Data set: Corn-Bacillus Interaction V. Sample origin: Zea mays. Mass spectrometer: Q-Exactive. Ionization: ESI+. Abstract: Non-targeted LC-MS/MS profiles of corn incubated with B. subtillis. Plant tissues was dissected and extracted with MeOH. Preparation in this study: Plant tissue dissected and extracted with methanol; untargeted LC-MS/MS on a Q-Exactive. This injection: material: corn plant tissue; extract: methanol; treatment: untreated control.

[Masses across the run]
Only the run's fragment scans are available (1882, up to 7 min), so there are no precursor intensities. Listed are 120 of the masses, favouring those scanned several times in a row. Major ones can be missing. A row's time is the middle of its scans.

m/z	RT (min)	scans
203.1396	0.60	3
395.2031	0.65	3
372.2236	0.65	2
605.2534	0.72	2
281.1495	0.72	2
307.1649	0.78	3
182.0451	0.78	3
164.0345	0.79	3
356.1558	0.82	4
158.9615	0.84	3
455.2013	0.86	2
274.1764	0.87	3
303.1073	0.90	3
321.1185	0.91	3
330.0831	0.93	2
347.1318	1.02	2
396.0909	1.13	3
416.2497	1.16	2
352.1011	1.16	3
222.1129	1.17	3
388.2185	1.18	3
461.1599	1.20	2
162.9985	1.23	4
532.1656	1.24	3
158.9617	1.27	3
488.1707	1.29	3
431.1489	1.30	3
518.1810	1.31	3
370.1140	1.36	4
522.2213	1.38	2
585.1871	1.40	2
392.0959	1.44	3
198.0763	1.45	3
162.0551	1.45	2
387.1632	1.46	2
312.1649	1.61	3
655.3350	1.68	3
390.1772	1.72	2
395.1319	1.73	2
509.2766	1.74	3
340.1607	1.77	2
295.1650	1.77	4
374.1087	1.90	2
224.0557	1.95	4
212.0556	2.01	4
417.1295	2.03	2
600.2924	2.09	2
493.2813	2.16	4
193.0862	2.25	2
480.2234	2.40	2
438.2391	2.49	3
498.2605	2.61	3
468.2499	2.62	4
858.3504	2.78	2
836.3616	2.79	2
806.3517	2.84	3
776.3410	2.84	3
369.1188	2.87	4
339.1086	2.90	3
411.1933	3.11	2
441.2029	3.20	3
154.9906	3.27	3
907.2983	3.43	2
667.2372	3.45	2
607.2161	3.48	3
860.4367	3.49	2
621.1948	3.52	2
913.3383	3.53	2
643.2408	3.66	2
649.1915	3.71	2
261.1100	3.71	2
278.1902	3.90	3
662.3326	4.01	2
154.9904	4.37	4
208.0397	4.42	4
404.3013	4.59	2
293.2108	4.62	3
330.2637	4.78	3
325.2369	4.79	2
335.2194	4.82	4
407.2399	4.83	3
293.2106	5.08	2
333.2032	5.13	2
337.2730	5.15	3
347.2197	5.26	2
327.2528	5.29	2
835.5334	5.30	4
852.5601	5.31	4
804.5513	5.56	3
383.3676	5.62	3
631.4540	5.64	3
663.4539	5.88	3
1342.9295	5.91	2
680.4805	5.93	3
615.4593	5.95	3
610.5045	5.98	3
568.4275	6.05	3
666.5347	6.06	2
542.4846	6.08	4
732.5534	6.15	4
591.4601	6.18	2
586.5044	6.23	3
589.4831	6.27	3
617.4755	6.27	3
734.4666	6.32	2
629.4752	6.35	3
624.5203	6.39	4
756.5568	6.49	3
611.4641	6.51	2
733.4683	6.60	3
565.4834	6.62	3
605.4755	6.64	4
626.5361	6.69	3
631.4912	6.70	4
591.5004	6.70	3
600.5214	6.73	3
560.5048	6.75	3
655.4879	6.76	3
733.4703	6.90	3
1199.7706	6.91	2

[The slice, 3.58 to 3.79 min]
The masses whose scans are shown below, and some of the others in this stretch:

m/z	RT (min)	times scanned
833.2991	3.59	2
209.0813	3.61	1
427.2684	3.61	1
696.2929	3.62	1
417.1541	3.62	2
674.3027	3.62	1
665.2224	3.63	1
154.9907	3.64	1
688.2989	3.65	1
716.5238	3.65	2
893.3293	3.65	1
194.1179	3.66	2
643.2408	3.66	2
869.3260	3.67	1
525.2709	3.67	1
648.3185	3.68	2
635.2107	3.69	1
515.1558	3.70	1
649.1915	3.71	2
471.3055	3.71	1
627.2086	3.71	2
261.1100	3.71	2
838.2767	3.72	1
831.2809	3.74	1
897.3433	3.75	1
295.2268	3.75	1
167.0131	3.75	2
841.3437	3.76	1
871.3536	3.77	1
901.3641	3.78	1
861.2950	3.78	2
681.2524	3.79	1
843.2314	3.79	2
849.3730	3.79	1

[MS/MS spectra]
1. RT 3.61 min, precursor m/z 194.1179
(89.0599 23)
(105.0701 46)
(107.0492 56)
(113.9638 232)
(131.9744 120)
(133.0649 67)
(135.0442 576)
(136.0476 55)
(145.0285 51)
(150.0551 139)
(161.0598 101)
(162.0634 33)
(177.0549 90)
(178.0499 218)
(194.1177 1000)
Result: Likely formula C11H15NO2 ([M+H]+, ion C11H16NO2+).
Peak assignments: m/z 105.0701 C8H9+ (C3H7NO2 lost); m/z 107.0492 C7H7O+ (C4H9NO lost); m/z 133.0649 C9H9O+ (C2H7NO lost); m/z 135.0442 C8H7O2+ (C3H9N lost); m/z 150.0551 C8H8NO2+ (C3H8 lost); m/z 194.1177 C11H16NO2+ precursor

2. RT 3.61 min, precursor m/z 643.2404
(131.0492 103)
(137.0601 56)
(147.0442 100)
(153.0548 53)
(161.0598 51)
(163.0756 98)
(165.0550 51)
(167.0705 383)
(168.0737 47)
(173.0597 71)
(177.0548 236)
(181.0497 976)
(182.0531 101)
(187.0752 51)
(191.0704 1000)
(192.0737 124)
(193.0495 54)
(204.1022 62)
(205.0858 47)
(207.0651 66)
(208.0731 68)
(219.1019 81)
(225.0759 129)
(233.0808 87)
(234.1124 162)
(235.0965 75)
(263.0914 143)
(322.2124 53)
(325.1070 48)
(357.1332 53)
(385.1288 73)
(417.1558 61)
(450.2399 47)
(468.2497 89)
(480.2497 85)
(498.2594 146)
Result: Tentative: HDPP-syringaresinol (C33H38O13, [M+H]+), COc1cc(C(=O)C(CO)Oc2c(OC)cc(C3OCC4C(c5cc(OC)c(O)c(OC)c5)OCC34)cc2OC)cc(OC)c1O, or a close isomer.
Peak assignments: m/z 131.0492 C9H7O+; m/z 137.0601 C8H9O2+; m/z 153.0548 C8H9O3+; m/z 161.0598 C10H9O2+; m/z 163.0756 C10H11O2+; m/z 165.0550 C9H9O3+; m/z 167.0705 C9H11O3+; m/z 173.0597 C11H9O2+; m/z 181.0497 C9H9O4+; m/z 187.0752 C12H11O2+; m/z 191.0704 C11H11O3+; m/z 205.0858 C12H13O3+; m/z 207.0651 C11H11O4+; m/z 219.1019 C13H15O3+; m/z 225.0759 C11H13O5+; m/z 233.0808 C13H13O4+; m/z 235.0965 C13H15O4+; m/z 263.0914 C14H15O5+; m/z 325.1070 C19H17O5+; m/z 357.1332 C20H21O6+; m/z 385.1288 C21H21O7+; m/z 417.1558 C22H25O8+

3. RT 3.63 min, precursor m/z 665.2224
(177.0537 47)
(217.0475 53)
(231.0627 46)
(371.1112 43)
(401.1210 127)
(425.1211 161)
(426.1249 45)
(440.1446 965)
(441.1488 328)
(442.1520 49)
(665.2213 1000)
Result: Appears at about the same time as scan 2, and together they fit one molecule, C33H38O13, as [M+H]+ there and [M+Na]+ here. That would make the ion C33H38NaO13+.
Peak assignments: m/z 177.0537 C10H9O3+; m/z 217.0475 C10H10NaO4+; m/z 231.0627 C11H12NaO4+; m/z 665.2213 C33H38NaO13+ precursor
Candidates for C33H38O13 [M+Na]+, with the chance of each: HDPP-syringaresinol, COc1cc(C(=O)C(CO)Oc2c(OC)cc(C3OCC4C(c5cc(OC)c(O)c(OC)c5)OCC34)cc2OC)cc(OC)c1O (in silico): 0.23; not listed: 0.77

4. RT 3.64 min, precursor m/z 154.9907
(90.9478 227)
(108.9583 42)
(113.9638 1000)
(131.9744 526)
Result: Likely inorganic or metal-containing ion.

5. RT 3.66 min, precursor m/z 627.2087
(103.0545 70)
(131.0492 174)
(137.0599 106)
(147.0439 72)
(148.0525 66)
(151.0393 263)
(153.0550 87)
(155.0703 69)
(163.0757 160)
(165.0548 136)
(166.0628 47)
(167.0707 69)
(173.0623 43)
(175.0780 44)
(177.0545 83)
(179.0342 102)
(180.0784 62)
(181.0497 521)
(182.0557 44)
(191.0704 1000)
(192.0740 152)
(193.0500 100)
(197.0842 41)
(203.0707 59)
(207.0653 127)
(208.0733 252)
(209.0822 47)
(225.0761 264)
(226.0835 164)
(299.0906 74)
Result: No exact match. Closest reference: HDPP-syringaresinol, COc1cc(C(=O)C(CO)Oc2c(OC)cc(C3OCC4C(c5cc(OC)c(O)c(OC)c5)OCC34)cc2OC)cc(OC)c1O ([M+H]+ 643.2385), shifted by -16.0313 (-CH4). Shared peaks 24, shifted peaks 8. Formula C32H34O13, [M+H]+. The formula is firmer than the structure.
Peak assignments: m/z 103.0545 C8H7+; m/z 131.0492 C9H7O+; m/z 137.0599 C8H9O2+; m/z 147.0439 C9H7O2+; m/z 151.0393 C8H7O3+; m/z 153.0550 C8H9O3+; m/z 155.0703 C8H11O3+; m/z 163.0757 C10H11O2+; m/z 165.0548 C9H9O3+; m/z 167.0707 C9H11O3+; m/z 177.0545 C10H9O3+; m/z 179.0342 C9H7O4+; m/z 181.0497 C9H9O4+; m/z 191.0704 C11H11O3+; m/z 193.0500 C10H9O4+; m/z 203.0707 C12H11O3+; m/z 207.0653 C11H11O4+; m/z 208.0733 C11H12O4+•; m/z 209.0822 C11H13O4+; m/z 225.0761 C11H13O5+; m/z 226.0835 C11H14O5+•

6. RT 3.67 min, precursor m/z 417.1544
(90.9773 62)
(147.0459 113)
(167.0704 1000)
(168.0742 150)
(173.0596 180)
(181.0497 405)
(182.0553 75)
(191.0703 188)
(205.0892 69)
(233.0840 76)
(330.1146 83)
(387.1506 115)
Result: The ion is C22H25O8+. Likely class: Furanoid lignans. This scan alone may not settle the call.
Peak assignments: m/z 167.0704 C9H11O3+; m/z 173.0596 C11H9O2+; m/z 181.0497 C9H9O4+; m/z 191.0703 C11H11O3+
Candidates, with the chance of each: Ciwujiatone, COc1cc(C(=O)C2COC(c3cc(OC)c(O)c(OC)c3)C2CO)cc(OC)c1O as [M+H-H2O]+: 0.19; COc1cc(C2OCC3C(c4cc(OC)c5c(c4)OCO5)OCC23)cc(OC)c1O as [M+H]+: 0.11; COc1cc(C2OCC3C(c4cc(OC)c(O)c(OC)c4)OCC23)cc(C=O)c1O as [M+H]+: 0.05; not listed: 0.65

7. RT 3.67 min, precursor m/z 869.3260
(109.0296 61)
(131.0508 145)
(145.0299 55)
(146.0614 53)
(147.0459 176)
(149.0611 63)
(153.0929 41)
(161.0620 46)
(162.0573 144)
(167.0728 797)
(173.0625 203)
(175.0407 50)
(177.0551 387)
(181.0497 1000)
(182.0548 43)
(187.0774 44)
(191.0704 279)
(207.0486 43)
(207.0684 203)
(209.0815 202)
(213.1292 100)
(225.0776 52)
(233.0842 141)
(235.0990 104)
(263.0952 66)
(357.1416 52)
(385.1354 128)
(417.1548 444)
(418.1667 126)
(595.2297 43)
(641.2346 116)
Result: Ion formula probably C44H53O18+. This ion alone may not settle the call.
Peak assignments: m/z 177.0551 C10H9O3+; m/z 181.0497 C9H9O4+; m/z 191.0704 C11H11O3+; m/z 207.0486 C7H11O7+; m/z 209.0815 C11H13O4+; m/z 357.1416 C13H25O11+; m/z 385.1354 C14H25O12+; m/z 417.1548 C22H25O8+; m/z 595.2297 C36H35O8+; m/z 641.2346 C37H37O10+

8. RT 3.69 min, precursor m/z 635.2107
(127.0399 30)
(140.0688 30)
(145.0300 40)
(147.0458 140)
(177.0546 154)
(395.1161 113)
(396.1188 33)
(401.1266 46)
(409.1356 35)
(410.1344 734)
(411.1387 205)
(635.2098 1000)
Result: Likely formula C32H36O12 ([M+Na]+, ion C32H36NaO12+).
Peak assignments: m/z 127.0399 C6H7O3+; m/z 177.0546 C10H9O3+; m/z 409.1356 C16H25O12+; m/z 635.2098 C32H36NaO12+ precursor

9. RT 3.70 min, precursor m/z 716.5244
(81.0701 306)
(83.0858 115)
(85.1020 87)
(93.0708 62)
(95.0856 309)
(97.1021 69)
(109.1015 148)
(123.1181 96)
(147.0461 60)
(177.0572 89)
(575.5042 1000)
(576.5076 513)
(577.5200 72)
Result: Fragments are those of a phosphatidylethanolamine. Mass fits PE 34:2, C39H74NO8P, as [M+H]+.
Peak assignments: m/z 81.0701 C6H9+; m/z 83.0858 C6H11+; m/z 85.1020 C6H13+; m/z 93.0708 C7H9+; m/z 95.0856 C7H11+; m/z 97.1021 C7H13+; m/z 109.1015 C8H13+; m/z 575.5042 C37H67O4+; m/z 576.5076 C37H68O4+•; m/z 577.5200 C37H69O4+

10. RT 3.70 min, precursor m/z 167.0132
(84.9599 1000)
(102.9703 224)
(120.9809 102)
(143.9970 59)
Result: Likely inorganic or metal-containing ion.

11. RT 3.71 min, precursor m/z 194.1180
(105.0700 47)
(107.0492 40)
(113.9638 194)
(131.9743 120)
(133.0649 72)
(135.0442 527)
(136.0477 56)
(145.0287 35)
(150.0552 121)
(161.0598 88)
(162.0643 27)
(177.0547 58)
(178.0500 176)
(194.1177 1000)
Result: Likely formula C11H15NO2 ([M+H]+, ion C11H16NO2+).
Peak assignments: m/z 105.0700 C8H9+ (C3H7NO2 lost); m/z 107.0492 C7H7O+ (C4H9NO lost); m/z 133.0649 C9H9O+ (C2H7NO lost); m/z 135.0442 C8H7O2+ (C3H9N lost); m/z 150.0552 C8H8NO2+ (C3H8 lost); m/z 194.1177 C11H16NO2+ precursor

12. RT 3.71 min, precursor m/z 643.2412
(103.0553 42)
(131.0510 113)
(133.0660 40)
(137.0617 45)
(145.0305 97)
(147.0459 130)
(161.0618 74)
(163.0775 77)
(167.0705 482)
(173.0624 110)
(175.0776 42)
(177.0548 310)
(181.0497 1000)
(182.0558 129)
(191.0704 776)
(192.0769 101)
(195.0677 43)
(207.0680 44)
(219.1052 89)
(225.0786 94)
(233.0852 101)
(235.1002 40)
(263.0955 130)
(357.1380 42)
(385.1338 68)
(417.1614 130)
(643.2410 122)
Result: Likely formula C33H38O13 ([M+H]+, ion C33H39O13+).
Peak assignments: m/z 103.0553 C8H7+; m/z 133.0660 C9H9O+; m/z 167.0705 C9H11O3+; m/z 177.0548 C10H9O3+; m/z 181.0497 C9H9O4+; m/z 191.0704 C11H11O3+; m/z 192.0769 C11H12O3+•; m/z 357.1380 C13H25O11+; m/z 385.1338 C14H25O12+; m/z 417.1614 C15H29O13+; m/z 643.2410 C33H39O13+ precursor

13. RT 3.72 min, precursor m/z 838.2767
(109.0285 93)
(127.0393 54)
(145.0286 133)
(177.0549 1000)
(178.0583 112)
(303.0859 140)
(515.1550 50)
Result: [M+NH4]+ of C38H44O20: Smiglaside C (Not validated), COc1cc(C=CC(=O)OCC2OC(CO)(OC3OC(COC(C)=O)C(OC(C)=O)C(O)C3OC(C)=O)C(OC(=O)C=Cc3ccc(O)c(OC)c3)C2O)ccc1O, or an isomer much like it. Likely class: Carboxylic acids and derivatives.
Peak assignments: m/z 109.0285 C6H5O2+; m/z 127.0393 C6H7O3+; m/z 145.0286 C9H5O2+; m/z 177.0549 C10H9O3+; m/z 303.0859 C16H15O6+; m/z 515.1550 C26H27O11+
Candidates for C38H44O20 [M+NH4]+, with the chance of each: Smiglaside C (Not validated), COc1cc(C=CC(=O)OCC2OC(CO)(OC3OC(COC(C)=O)C(OC(C)=O)C(O)C3OC(C)=O)C(OC(=O)C=Cc3ccc(O)c(OC)c3)C2O)ccc1O: 0.35; COc1cc(C=CC(=O)OCC2OC(COC(C)=O)(OC3OC(COC(C)=O)C(O)C(O)C3O)C(OC(=O)C=Cc3ccc(O)c(OC)c3)C2OC(C)=O)ccc1O: 0.03; not listed: 0.62

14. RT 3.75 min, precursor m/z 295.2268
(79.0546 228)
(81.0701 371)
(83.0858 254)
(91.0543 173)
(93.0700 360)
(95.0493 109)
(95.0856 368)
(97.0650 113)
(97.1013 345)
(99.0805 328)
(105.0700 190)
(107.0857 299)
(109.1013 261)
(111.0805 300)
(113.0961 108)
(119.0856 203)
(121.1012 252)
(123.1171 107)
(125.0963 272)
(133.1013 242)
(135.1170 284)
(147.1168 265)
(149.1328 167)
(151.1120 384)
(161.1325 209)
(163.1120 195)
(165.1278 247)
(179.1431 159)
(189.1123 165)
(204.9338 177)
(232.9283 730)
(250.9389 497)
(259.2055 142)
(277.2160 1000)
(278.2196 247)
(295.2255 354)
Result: Ion formula probably C18H31O3+.
Peak assignments: m/z 79.0546 C6H7+; m/z 81.0701 C6H9+; m/z 83.0858 C6H11+; m/z 91.0543 C7H7+; m/z 93.0700 C7H9+; m/z 95.0493 C6H7O+; m/z 95.0856 C7H11+; m/z 97.0650 C6H9O+; m/z 97.1013 C7H13+; m/z 99.0805 C6H11O+; m/z 105.0700 C8H9+; m/z 107.0857 C8H11+; m/z 109.1013 C8H13+; m/z 111.0805 C7H11O+; m/z 113.0961 C7H13O+; m/z 119.0856 C9H11+; m/z 121.1012 C9H13+; m/z 123.1171 C9H15+; m/z 125.0963 C8H13O+; m/z 133.1013 C10H13+; m/z 135.1170 C10H15+; m/z 147.1168 C11H15+; m/z 149.1328 C11H17+; m/z 151.1120 C10H15O+; m/z 161.1325 C12H17+; m/z 163.1120 C11H15O+; m/z 165.1278 C11H17O+; m/z 179.1431 C12H19O+; m/z 259.2055 C18H27O+ (2 H2O lost); m/z 277.2160 C18H29O2+ (H2O lost); m/z 295.2255 C18H31O3+ precursor

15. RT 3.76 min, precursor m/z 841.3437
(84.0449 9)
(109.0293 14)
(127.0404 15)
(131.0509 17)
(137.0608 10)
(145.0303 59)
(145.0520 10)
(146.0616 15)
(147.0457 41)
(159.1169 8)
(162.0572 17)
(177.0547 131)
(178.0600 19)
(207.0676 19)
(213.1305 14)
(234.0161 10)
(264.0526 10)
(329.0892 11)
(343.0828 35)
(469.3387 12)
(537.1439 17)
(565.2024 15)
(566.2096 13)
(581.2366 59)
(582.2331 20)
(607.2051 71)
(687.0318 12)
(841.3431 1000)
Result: Small ions: 159.1169 C12H15+, 137.0608 C8H9O2+, 109.0293 C6H5O2+, 84.0449 C4H6NO+.

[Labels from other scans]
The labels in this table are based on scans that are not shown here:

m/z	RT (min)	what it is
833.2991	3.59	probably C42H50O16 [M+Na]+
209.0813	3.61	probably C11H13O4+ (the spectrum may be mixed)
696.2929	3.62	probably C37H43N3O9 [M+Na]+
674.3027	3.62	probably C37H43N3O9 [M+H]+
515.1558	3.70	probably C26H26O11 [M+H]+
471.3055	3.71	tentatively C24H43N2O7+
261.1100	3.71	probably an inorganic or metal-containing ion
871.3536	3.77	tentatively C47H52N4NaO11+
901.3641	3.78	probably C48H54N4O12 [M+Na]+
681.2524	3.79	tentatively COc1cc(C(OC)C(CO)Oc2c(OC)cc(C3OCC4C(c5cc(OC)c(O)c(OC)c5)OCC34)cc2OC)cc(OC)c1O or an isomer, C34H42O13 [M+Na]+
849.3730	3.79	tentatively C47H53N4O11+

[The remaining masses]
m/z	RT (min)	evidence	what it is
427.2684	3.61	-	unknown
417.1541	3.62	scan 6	probably C22H25O8+
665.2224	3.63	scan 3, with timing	probably [M+Na]+ of the molecule that gives 643.2408 (tentatively HDPP-syringaresinol or an isomer)
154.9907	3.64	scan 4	probably an inorganic or metal-containing ion
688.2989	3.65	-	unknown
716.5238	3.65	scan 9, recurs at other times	PE 34:2, C39H74NO8P [M+H]+ (perhaps background, or a peak's tail)
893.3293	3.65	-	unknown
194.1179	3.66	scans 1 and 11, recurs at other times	probably C11H15NO2 [M+H]+ (perhaps background, or a peak's tail)
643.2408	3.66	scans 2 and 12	tentatively HDPP-syringaresinol or an isomer, C33H38O13 [M+H]+
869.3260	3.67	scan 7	tentatively C44H53O18+
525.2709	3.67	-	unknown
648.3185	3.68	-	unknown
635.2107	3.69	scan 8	probably C32H36O12 [M+Na]+
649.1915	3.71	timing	probably [M+Na]+ of the molecule that gives 627.2086 (C32H34O13)
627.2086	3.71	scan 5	probably C32H34O13 [M+H]+
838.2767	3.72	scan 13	Smiglaside C (Not validated) or an isomer, C38H44O20 [M+NH4]+
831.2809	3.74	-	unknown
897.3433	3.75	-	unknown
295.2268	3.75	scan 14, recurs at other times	tentatively C18H31O3+ (perhaps background, or a peak's tail)
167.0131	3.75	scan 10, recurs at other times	probably an inorganic or metal-containing ion (perhaps background, or a peak's tail)
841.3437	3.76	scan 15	unknown
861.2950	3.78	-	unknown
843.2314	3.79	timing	probably [M+Na]+ of the molecule that gives 838.2767 (Smiglaside C (Not validated) or an isomer)

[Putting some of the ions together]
- At 3.66 min, 2 masses probably come from one molecule, tentatively HDPP-syringaresinol or an isomer (C33H38O13): 643.2408 [M+H]+ and 665.2224 [M+Na]+.
- At 3.71 min, 2 masses probably come from one molecule, C32H34O13: 627.2086 [M+H]+ and 649.1915 [M+Na]+.
- At 3.72 min, 2 masses probably come from one molecule, Smiglaside C (Not validated) or an isomer (C38H44O20): 838.2767 [M+NH4]+ and 843.2314 [M+Na]+.